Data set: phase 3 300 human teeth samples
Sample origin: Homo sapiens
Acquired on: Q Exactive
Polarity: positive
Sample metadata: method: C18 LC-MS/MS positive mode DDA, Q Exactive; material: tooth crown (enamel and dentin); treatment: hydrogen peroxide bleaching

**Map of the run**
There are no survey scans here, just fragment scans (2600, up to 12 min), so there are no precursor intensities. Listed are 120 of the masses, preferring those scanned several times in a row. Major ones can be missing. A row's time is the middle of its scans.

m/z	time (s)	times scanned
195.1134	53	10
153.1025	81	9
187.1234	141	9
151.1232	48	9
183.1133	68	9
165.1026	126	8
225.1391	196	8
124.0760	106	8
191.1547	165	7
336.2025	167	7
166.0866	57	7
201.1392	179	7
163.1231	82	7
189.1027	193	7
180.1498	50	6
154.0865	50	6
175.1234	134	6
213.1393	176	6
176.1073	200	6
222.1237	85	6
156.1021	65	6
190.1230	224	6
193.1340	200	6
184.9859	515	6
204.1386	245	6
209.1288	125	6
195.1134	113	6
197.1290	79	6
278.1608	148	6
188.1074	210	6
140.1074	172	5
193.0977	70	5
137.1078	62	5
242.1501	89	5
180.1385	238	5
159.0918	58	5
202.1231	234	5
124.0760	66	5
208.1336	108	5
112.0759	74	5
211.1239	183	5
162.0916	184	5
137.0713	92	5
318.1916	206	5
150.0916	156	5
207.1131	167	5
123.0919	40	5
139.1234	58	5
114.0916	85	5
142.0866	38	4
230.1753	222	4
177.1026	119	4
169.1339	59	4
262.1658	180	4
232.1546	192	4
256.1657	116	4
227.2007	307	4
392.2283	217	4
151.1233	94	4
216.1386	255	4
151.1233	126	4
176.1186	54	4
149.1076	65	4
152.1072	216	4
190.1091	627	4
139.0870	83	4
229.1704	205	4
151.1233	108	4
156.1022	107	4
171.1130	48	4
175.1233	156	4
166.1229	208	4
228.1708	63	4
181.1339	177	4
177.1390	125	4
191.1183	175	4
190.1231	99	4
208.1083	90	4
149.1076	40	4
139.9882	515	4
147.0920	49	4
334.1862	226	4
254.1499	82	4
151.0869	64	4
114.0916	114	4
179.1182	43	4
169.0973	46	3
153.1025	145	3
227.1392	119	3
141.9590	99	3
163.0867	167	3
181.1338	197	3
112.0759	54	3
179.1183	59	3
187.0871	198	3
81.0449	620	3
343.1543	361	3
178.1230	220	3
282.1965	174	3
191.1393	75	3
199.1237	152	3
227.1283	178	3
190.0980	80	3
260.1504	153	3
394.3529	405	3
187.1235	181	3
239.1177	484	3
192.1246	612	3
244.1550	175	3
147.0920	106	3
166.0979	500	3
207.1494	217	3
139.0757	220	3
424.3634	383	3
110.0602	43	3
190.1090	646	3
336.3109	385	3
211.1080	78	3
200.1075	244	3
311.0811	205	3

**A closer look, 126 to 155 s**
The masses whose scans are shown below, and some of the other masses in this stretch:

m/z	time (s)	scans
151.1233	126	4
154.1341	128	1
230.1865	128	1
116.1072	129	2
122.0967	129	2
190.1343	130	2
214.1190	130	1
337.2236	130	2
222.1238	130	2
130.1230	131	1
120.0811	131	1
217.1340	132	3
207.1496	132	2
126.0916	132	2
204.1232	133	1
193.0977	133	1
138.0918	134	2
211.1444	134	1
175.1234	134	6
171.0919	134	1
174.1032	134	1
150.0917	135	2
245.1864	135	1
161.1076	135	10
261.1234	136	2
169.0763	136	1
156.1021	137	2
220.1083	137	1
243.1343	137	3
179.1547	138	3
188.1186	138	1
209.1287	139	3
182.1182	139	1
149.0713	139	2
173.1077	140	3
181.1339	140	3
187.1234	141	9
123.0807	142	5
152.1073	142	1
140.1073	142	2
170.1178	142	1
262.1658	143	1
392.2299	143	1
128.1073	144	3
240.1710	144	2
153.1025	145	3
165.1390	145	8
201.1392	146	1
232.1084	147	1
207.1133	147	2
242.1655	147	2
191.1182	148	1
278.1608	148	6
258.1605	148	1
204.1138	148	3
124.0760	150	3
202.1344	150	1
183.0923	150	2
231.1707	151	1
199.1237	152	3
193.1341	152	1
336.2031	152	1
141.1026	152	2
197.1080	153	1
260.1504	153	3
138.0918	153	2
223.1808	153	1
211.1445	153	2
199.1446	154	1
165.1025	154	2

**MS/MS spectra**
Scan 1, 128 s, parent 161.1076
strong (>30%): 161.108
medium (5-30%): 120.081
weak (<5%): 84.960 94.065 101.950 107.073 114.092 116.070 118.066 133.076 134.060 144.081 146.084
Ion formula C10H13N2+; adduct and structure open. Confidence 0.99.
Annotated peaks:
- 94.065: C6H8N+ (loss of C4H5N)
- 118.066: C8H8N+ (loss of C2H5N)
- 120.081: C8H10N+ (loss of C2H3N)
- 133.076: C8H9N2+ (loss of C2H4)
- 144.081: C10H10N+ (loss of NH3)
- 161.108: C10H13N2+ precursor

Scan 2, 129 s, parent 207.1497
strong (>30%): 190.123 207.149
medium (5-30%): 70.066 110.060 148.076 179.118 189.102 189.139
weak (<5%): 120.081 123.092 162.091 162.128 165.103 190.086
Ion formula C12H19N2O+; adduct and structure open. Confidence 0.99.
Annotated peaks:
- 70.066: C4H8N+
- 110.060: C6H8NO+ (loss of C6H11N)
- 120.081: C8H10N+ (loss of C4H9NO)
- 123.092: C7H11N2+ (loss of C5H8O)
- 148.076: C9H10NO+ (loss of C3H9N)
- 162.091: C10H12NO+ (loss of C2H7N)
- 162.128: C11H16N+ (loss of CH3NO)
- 165.103: C9H13N2O+ (loss of C3H6)
- 179.118: C10H15N2O+ (loss of C2H4)
- 189.139: C12H17N2+ (loss of H2O)
- 190.123: C12H16NO+ (loss of NH3)
- 207.149: C12H19N2O+ precursor

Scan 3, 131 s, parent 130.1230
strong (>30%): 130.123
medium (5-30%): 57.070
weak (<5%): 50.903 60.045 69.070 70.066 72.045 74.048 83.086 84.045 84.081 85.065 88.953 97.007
C7H16NO+; most likely C7H15NO as [M+H]+. No structure assigned. Confidence 0.88.
Annotated peaks:
- 57.070: C4H9+ (loss of C3H7NO)
- 60.045: C2H6NO+ (loss of C5H10)
- 69.070: C5H9+ (loss of C2H7NO)
- 70.066: C4H8N+ (loss of C3H8O)
- 72.045: C3H6NO+ (loss of C4H10)
- 83.086: C6H11+ (loss of CH5NO)
- 84.081: C5H10N+ (loss of C2H6O)
- 85.065: C5H9O+ (loss of C2H7N)
- 130.123: C7H16NO+ precursor

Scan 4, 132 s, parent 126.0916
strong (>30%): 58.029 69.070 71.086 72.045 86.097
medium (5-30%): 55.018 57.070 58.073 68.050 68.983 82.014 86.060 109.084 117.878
Tentative composition C7H12NO+. Confidence 0.80.
Annotated peaks:
- 55.018: C3H3O+ (loss of C4H9N)
- 57.070: C4H9+ (loss of C3H3NO)
- 58.029: C2H4NO+ (loss of C5H8)
- 68.050: C4H6N+ (loss of C3H6O)
- 69.070: C5H9+ (loss of C2H3NO)
- 71.086: C5H11+ (loss of C2HNO)
- 72.045: C3H6NO+ (loss of C4H6)
- 86.060: C4H8NO+ (loss of C3H4)

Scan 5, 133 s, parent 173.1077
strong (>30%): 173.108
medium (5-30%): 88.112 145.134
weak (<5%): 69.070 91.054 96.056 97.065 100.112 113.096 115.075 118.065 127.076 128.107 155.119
Ion formula C11H13N2+; adduct and structure open. This scan alone may not settle the call.

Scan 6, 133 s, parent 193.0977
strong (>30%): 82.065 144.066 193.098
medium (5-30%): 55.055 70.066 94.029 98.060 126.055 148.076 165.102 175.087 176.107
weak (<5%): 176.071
Tentative composition C10H13N2O2+. Confidence 0.59.
Annotated peaks:
- 55.055: C4H7+
- 70.066: C4H8N+
- 82.065: C5H8N+
- 94.029: C5H4NO+ (loss of C5H9NO)
- 98.060: C5H8NO+ (loss of C5H5NO)
- 126.055: C6H8NO2+ (loss of C4H5N)
- 148.076: C9H10NO+ (loss of CH3NO)
- 165.102: C9H13N2O+ (loss of CO)
- 175.087: C10H11N2O+ (loss of H2O)
- 176.071: C10H10NO2+ (loss of NH3)
- 193.098: C10H13N2O2+ precursor

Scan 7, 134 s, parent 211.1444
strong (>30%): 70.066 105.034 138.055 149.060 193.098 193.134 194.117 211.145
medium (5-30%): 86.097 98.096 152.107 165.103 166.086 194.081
C11H19N2O2+; most likely C11H18N2O2 as [M+H]+. No structure assigned. Confidence 0.77.
Annotated peaks:
- 70.066: C4H8N+
- 86.097: C5H12N+
- 98.096: C6H12N+
- 105.034: C7H5O+
- 138.055: C7H8NO2+ (loss of C4H11N)
- 152.107: C9H14NO+ (loss of C2H5NO)
- 165.103: C9H13N2O+ (loss of C2H6O)
- 166.086: C9H12NO2+ (loss of C2H7N)
- 193.134: C11H17N2O+ (loss of H2O)
- 194.117: C11H16NO2+ (loss of NH3)
- 211.145: C11H19N2O2+ precursor

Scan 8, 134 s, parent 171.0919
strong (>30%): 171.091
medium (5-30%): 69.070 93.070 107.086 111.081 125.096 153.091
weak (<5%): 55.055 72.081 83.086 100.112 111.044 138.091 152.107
By mass alone: 107.086 C8H11+, 93.070 C7H9+, 83.086 C6H11+, 69.070 C5H9+. No formula scored well. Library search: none.

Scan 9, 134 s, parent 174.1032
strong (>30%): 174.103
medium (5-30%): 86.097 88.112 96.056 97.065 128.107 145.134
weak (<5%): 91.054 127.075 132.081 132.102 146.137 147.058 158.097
C10H12N3+; most likely C10H11N3 as [M+H]+. No structure assigned.

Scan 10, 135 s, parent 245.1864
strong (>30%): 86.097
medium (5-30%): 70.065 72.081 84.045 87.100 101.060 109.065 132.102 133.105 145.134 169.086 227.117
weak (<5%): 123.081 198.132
Tentatively Leucylleucine, CC(C)CC(N)C(=O)NC(CC(C)C)C(=O)O or a related isomer (C12H24N2O3, [M+H]+). Confidence 0.65. Likely class: Carboxylic acids and derivatives.
Annotated peaks:
- 70.065: C4H8N+
- 72.081: C4H10N+
- 84.045: C4H6NO+
- 86.097: C5H12N+
- 101.060: C5H9O2+
- 109.065: C7H9O+
- 123.081: C8H11O+
- 132.102: C6H14NO2+
- 145.134: C7H17N2O+

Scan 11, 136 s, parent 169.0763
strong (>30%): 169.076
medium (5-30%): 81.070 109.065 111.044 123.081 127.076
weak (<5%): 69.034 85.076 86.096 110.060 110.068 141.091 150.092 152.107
By mass alone: 81.070 C6H9+. No formula scored well. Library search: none.

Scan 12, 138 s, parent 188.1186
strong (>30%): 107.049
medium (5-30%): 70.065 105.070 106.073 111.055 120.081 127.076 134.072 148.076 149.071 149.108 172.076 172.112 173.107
By mass alone: 173.107 C11H13N2+, 134.072 C7H8N3+, 120.081 C8H10N+, 105.070 C8H9+, 70.065 C4H8N+. No formula scored well. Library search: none.

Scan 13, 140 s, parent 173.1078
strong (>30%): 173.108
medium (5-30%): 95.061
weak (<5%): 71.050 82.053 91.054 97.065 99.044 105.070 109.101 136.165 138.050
Ion formula C11H13N2+; adduct and structure open. Confidence 0.98. Likely class: Benzene and substituted derivatives.
Annotated peaks:
- 91.054: C7H7+ (loss of C4H6N2)
- 95.061: C5H7N2+ (loss of C6H6)
- 105.070: C8H9+ (loss of C3H4N2)
- 173.108: C11H13N2+ precursor

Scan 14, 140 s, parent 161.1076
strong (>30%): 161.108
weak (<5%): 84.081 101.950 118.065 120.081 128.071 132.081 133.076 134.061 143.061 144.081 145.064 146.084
Ion formula C10H13N2+; adduct and structure open. Confidence 0.98.
Annotated peaks:
- 84.081: C5H10N+ (loss of C5H3N)
- 118.065: C8H8N+ (loss of C2H5N)
- 120.081: C8H10N+ (loss of C2H3N)
- 132.081: C9H10N+ (loss of CH3N)
- 133.076: C8H9N2+ (loss of C2H4)
- 144.081: C10H10N+ (loss of NH3)
- 146.084: C9H10N2+•
- 161.108: C10H13N2+ precursor

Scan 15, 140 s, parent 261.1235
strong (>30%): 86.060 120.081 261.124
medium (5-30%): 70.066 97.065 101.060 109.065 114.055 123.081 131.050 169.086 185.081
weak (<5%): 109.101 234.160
Ion formula C14H17N2O3+; adduct and structure open. Confidence 1.00. Likely class: Carboxylic acids and derivatives.
Annotated peaks:
- 70.066: C4H8N+
- 86.060: C4H8NO+
- 97.065: C6H9O+
- 101.060: C5H9O2+
- 109.065: C7H9O+
- 109.101: C8H13+
- 114.055: C5H8NO2+
- 120.081: C8H10N+
- 123.081: C8H11O+
- 131.050: C9H7O+
- 169.086: C9H13O3+ (loss of C5H4N2)
- 261.124: C14H17N2O3+ precursor

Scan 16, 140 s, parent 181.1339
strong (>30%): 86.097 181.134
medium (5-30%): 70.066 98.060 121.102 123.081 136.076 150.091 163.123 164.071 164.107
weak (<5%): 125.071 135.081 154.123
Ion formula C10H17N2O+; adduct and structure open. Confidence 0.98.
Annotated peaks:
- 70.066: C4H8N+
- 86.097: C5H12N+ (loss of C5H5NO)
- 98.060: C5H8NO+ (loss of C5H9N)
- 121.102: C9H13+ (loss of CH4N2O)
- 123.081: C8H11O+ (loss of C2H6N2)
- 125.071: C6H9N2O+ (loss of C4H8)
- 135.081: C9H11O+ (loss of CH6N2)
- 136.076: C8H10NO+ (loss of C2H7N)
- 150.091: C9H12NO+ (loss of CH5N)
- 154.123: C9H16NO+ (loss of HCN)
- 163.123: C10H15N2+ (loss of H2O)
- 164.107: C10H14NO+ (loss of NH3)
- 181.134: C10H17N2O+ precursor

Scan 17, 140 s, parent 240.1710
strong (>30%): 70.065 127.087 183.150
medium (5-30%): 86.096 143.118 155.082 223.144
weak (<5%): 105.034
Ion formula C12H22N3O2+; adduct and structure open. Confidence 0.99. Likely class: Carboxylic acids and derivatives.
Annotated peaks:
- 70.065: C4H8N+
- 86.096: C5H12N+
- 105.034: C7H5O+
- 127.087: C6H11N2O+
- 143.118: C7H15N2O+ (loss of C5H7NO)
- 155.082: C7H11N2O2+ (loss of C5H11N)
- 183.150: C10H19N2O+ (loss of C2H3NO)
- 223.144: C12H19N2O2+ (loss of NH3)

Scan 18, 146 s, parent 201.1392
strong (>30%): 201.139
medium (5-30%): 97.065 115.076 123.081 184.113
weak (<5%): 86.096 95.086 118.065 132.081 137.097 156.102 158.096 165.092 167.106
Tentative composition C13H17N2+. This scan alone may not settle the call. Confidence 0.59.
Annotated peaks:
- 86.096: C5H12N+
- 95.086: C7H11+
- 118.065: C8H8N+ (loss of C5H9N)
- 132.081: C9H10N+ (loss of C4H7N)
- 158.096: C11H12N+ (loss of C2H5N)
- 184.113: C13H14N+ (loss of NH3)
- 201.139: C13H17N2+ precursor

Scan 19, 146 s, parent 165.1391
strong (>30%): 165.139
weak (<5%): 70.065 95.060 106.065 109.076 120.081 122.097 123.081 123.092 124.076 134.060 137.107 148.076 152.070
Tentative composition C10H17N2+. Confidence 0.82.
Possible structures for C10H16N2 [M+H]+ (probability):
- C1=C(C2=NCCCC2)CCCN1: 0.11
- none of these: 0.89
Annotated peaks:
- 70.065: C4H8N+ (loss of C6H9N)
- 95.060: C5H7N2+ (loss of C5H10)
- 106.065: C7H8N+ (loss of C3H9N)
- 109.076: C6H9N2+ (loss of C4H8)
- 120.081: C8H10N+ (loss of C2H7N)
- 122.097: C8H12N+ (loss of C2H5N)
- 123.092: C7H11N2+ (loss of C3H6)
- 137.107: C8H13N2+ (loss of C2H4)
- 165.139: C10H17N2+ precursor

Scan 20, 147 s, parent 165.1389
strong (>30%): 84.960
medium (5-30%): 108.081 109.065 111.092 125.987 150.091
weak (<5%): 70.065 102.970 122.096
Tentative composition C10H17N2+. This scan alone may not settle the call. Some main peaks are unassigned, so the spectrum may be mixed.

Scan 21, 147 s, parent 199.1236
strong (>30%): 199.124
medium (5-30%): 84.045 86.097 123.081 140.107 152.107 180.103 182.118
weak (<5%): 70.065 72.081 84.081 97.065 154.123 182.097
Losses from the precursor: NH3 to 182.097. No formula scored well. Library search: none.

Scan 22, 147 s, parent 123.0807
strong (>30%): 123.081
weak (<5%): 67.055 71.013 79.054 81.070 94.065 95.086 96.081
C8H11O+; most likely C8H10O as [M+H]+. No structure assigned. Confidence 0.85.
Possible structures for C8H10O [M+H]+ (probability):
- 2-Phenylethanol, OCCc1ccccc1: 0.14
- 2-Methylbenzyl alcohol, Cc1ccccc1CO: 0.04
- 2,6-Xylenol, Cc1cccc(C)c1O: 0.04
- 1-Phenylethanol, CC(O)c1ccccc1: 0.03
- none of these: 0.75
Annotated peaks:
- 67.055: C5H7+ (loss of C3H4O)
- 79.054: C6H7+ (loss of C2H4O)
- 81.070: C6H9+ (loss of C2H2O)
- 95.086: C7H11+ (loss of CO)
- 123.081: C8H11O+ precursor

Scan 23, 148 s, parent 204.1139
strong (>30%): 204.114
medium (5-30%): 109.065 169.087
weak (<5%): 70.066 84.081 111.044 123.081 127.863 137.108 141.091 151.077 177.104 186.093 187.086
Tentative composition C11H14N3O+. This scan alone may not settle the call. Confidence 0.86.
Annotated peaks:
- 70.066: C4H8N+
- 84.081: C5H10N+
- 109.065: C7H9O+ (loss of C4H5N3)
- 123.081: C8H11O+ (loss of C3H3N3)
- 137.108: C8H13N2+ (loss of C3HNO)
- 204.114: C11H14N3O+ precursor

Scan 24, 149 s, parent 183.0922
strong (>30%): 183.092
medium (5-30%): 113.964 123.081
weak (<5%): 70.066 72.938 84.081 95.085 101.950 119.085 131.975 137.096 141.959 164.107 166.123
By mass alone: 119.085 C9H11+, 95.085 C7H11+. No formula scored well. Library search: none.

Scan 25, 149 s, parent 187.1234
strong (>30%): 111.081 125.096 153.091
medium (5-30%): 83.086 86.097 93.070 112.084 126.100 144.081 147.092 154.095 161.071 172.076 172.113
By mass alone: 147.092 C9H11N2+, 144.081 C10H10N+, 93.070 C7H9+, 83.086 C6H11+. No formula scored well. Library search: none.

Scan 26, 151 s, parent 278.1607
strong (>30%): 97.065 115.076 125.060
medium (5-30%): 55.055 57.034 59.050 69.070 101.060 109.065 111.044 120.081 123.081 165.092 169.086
C12H24NO6+; most likely C12H20O6 as [M+NH4]+. No structure assigned. This scan alone may not settle the call. Confidence 0.79.
Annotated peaks:
- 55.055: C4H7+
- 57.034: C3H5O+
- 59.050: C3H7O+
- 69.070: C5H9+
- 97.065: C6H9O+
- 101.060: C5H9O2+
- 109.065: C7H9O+
- 111.044: C6H7O2+
- 115.076: C6H11O2+
- 123.081: C8H11O+
- 125.060: C7H9O2+
- 165.092: C10H13O2+
- 169.086: C9H13O3+

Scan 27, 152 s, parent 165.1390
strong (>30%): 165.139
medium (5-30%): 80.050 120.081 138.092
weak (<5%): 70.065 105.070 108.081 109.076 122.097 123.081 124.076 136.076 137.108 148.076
Tentative composition C10H17N2+. Confidence 0.59.
Annotated peaks:
- 70.065: C4H8N+ (loss of C6H9N)
- 80.050: C5H6N+ (loss of C5H11N)
- 105.070: C8H9+ (loss of C2H8N2)
- 108.081: C7H10N+ (loss of C3H7N)
- 109.076: C6H9N2+ (loss of C4H8)
- 120.081: C8H10N+ (loss of C2H7N)
- 122.097: C8H12N+ (loss of C2H5N)
- 137.108: C8H13N2+ (loss of C2H4)
- 165.139: C10H17N2+ precursor

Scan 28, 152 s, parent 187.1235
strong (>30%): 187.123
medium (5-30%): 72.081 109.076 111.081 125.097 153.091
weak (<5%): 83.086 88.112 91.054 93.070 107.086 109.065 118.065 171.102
Losses from the precursor: C6H6 to 109.076. By mass alone: 118.065 C8H8N+, 109.076 C6H9N2+, 107.086 C8H11+, 93.070 C7H9+, 91.054 C7H7+, 83.086 C6H11+. No formula scored well. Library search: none.

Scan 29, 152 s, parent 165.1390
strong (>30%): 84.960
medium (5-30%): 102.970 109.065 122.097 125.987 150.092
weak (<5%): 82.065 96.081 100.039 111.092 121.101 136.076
Tentative composition C10H17N2+. This scan alone may not settle the call. Some main peaks are unassigned, so the spectrum may be mixed.

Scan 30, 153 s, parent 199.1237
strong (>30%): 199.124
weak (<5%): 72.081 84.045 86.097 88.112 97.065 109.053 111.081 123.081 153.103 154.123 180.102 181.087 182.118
No formula scored well. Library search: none.

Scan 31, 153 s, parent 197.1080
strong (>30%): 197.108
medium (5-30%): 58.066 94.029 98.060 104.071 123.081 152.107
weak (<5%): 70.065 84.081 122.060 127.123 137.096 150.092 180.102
By mass alone: 104.071 C4H10NO2+, 58.066 C3H8N+. No formula scored well. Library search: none.

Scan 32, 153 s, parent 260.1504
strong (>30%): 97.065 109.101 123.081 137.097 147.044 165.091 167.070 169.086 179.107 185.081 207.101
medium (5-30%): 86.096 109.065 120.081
Tentative composition C12H22NO5+. Confidence 0.75.
Annotated peaks:
- 97.065: C6H9O+
- 109.065: C7H9O+
- 109.101: C8H13+
- 123.081: C8H11O+
- 137.097: C9H13O+
- 147.044: C9H7O2+
- 165.091: C10H13O2+
- 167.070: C9H11O3+
- 169.086: C9H13O3+ (loss of C3H9NO2)
- 179.107: C11H15O2+
- 185.081: C9H13O4+ (loss of C3H9NO)
- 207.101: C12H15O3+ (loss of 2 H2O + NH3)

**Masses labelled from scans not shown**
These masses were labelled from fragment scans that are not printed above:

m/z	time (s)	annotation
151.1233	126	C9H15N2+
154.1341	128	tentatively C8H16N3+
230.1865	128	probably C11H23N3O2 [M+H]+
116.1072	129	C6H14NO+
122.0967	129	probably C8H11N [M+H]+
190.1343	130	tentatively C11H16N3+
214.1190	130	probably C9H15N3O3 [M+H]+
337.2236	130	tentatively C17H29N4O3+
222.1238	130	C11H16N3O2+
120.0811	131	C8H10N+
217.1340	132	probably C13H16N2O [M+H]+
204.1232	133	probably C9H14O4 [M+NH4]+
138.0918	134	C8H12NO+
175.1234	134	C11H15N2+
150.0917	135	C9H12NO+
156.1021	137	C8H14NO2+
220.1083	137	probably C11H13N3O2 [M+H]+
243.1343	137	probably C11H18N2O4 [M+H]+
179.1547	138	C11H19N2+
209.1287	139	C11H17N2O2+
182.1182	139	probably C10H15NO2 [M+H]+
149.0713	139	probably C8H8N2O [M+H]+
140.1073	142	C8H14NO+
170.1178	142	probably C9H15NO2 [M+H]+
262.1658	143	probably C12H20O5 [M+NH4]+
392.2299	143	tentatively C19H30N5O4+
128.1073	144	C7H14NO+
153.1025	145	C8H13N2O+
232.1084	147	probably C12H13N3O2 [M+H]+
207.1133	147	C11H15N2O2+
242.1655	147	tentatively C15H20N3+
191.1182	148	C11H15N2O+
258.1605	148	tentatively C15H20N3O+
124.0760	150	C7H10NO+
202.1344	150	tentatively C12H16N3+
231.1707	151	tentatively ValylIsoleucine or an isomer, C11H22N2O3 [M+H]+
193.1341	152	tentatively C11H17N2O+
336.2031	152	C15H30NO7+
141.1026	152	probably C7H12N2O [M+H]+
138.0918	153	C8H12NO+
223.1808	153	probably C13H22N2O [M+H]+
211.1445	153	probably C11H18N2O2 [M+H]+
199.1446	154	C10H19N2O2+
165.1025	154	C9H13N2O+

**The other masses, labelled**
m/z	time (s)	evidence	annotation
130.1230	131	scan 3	probably C7H15NO [M+H]+
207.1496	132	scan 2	C12H19N2O+
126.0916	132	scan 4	tentatively C7H12NO+
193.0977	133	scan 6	tentatively C10H13N2O2+
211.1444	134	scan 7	probably C11H18N2O2 [M+H]+
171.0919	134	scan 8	unlabelled
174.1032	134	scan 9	probably C10H11N3 [M+H]+
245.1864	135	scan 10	tentatively Leucylleucine or an isomer, C12H24N2O3 [M+H]+
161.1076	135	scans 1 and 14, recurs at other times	C10H13N2+ (perhaps background, or a peak's tail)
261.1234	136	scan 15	C14H17N2O3+
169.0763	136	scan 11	unlabelled
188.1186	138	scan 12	unlabelled
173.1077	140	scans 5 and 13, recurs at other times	probably C11H13N2+ (perhaps background, or a peak's tail)
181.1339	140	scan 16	C10H17N2O+
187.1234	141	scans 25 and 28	unlabelled
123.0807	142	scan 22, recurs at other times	probably C8H10O [M+H]+ (perhaps background, or a peak's tail)
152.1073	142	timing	probably [M+H-H2O]+ of the molecule that gives 170.1178 (C9H15NO2)
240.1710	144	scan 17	C12H22N3O2+
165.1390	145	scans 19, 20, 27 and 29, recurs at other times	tentatively C10H17N2+ (perhaps background, or a peak's tail)
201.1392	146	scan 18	tentatively C13H17N2+
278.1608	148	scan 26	probably C12H20O6 [M+NH4]+
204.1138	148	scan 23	tentatively C11H14N3O+
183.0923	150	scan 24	unlabelled
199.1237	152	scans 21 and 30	unlabelled
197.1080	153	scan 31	unlabelled
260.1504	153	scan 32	tentatively C12H22NO5+

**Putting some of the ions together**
- At 142 s, 2 masses probably come from one molecule, C9H15NO2: 170.1178 [M+H]+ and 152.1073 [M+H-H2O]+.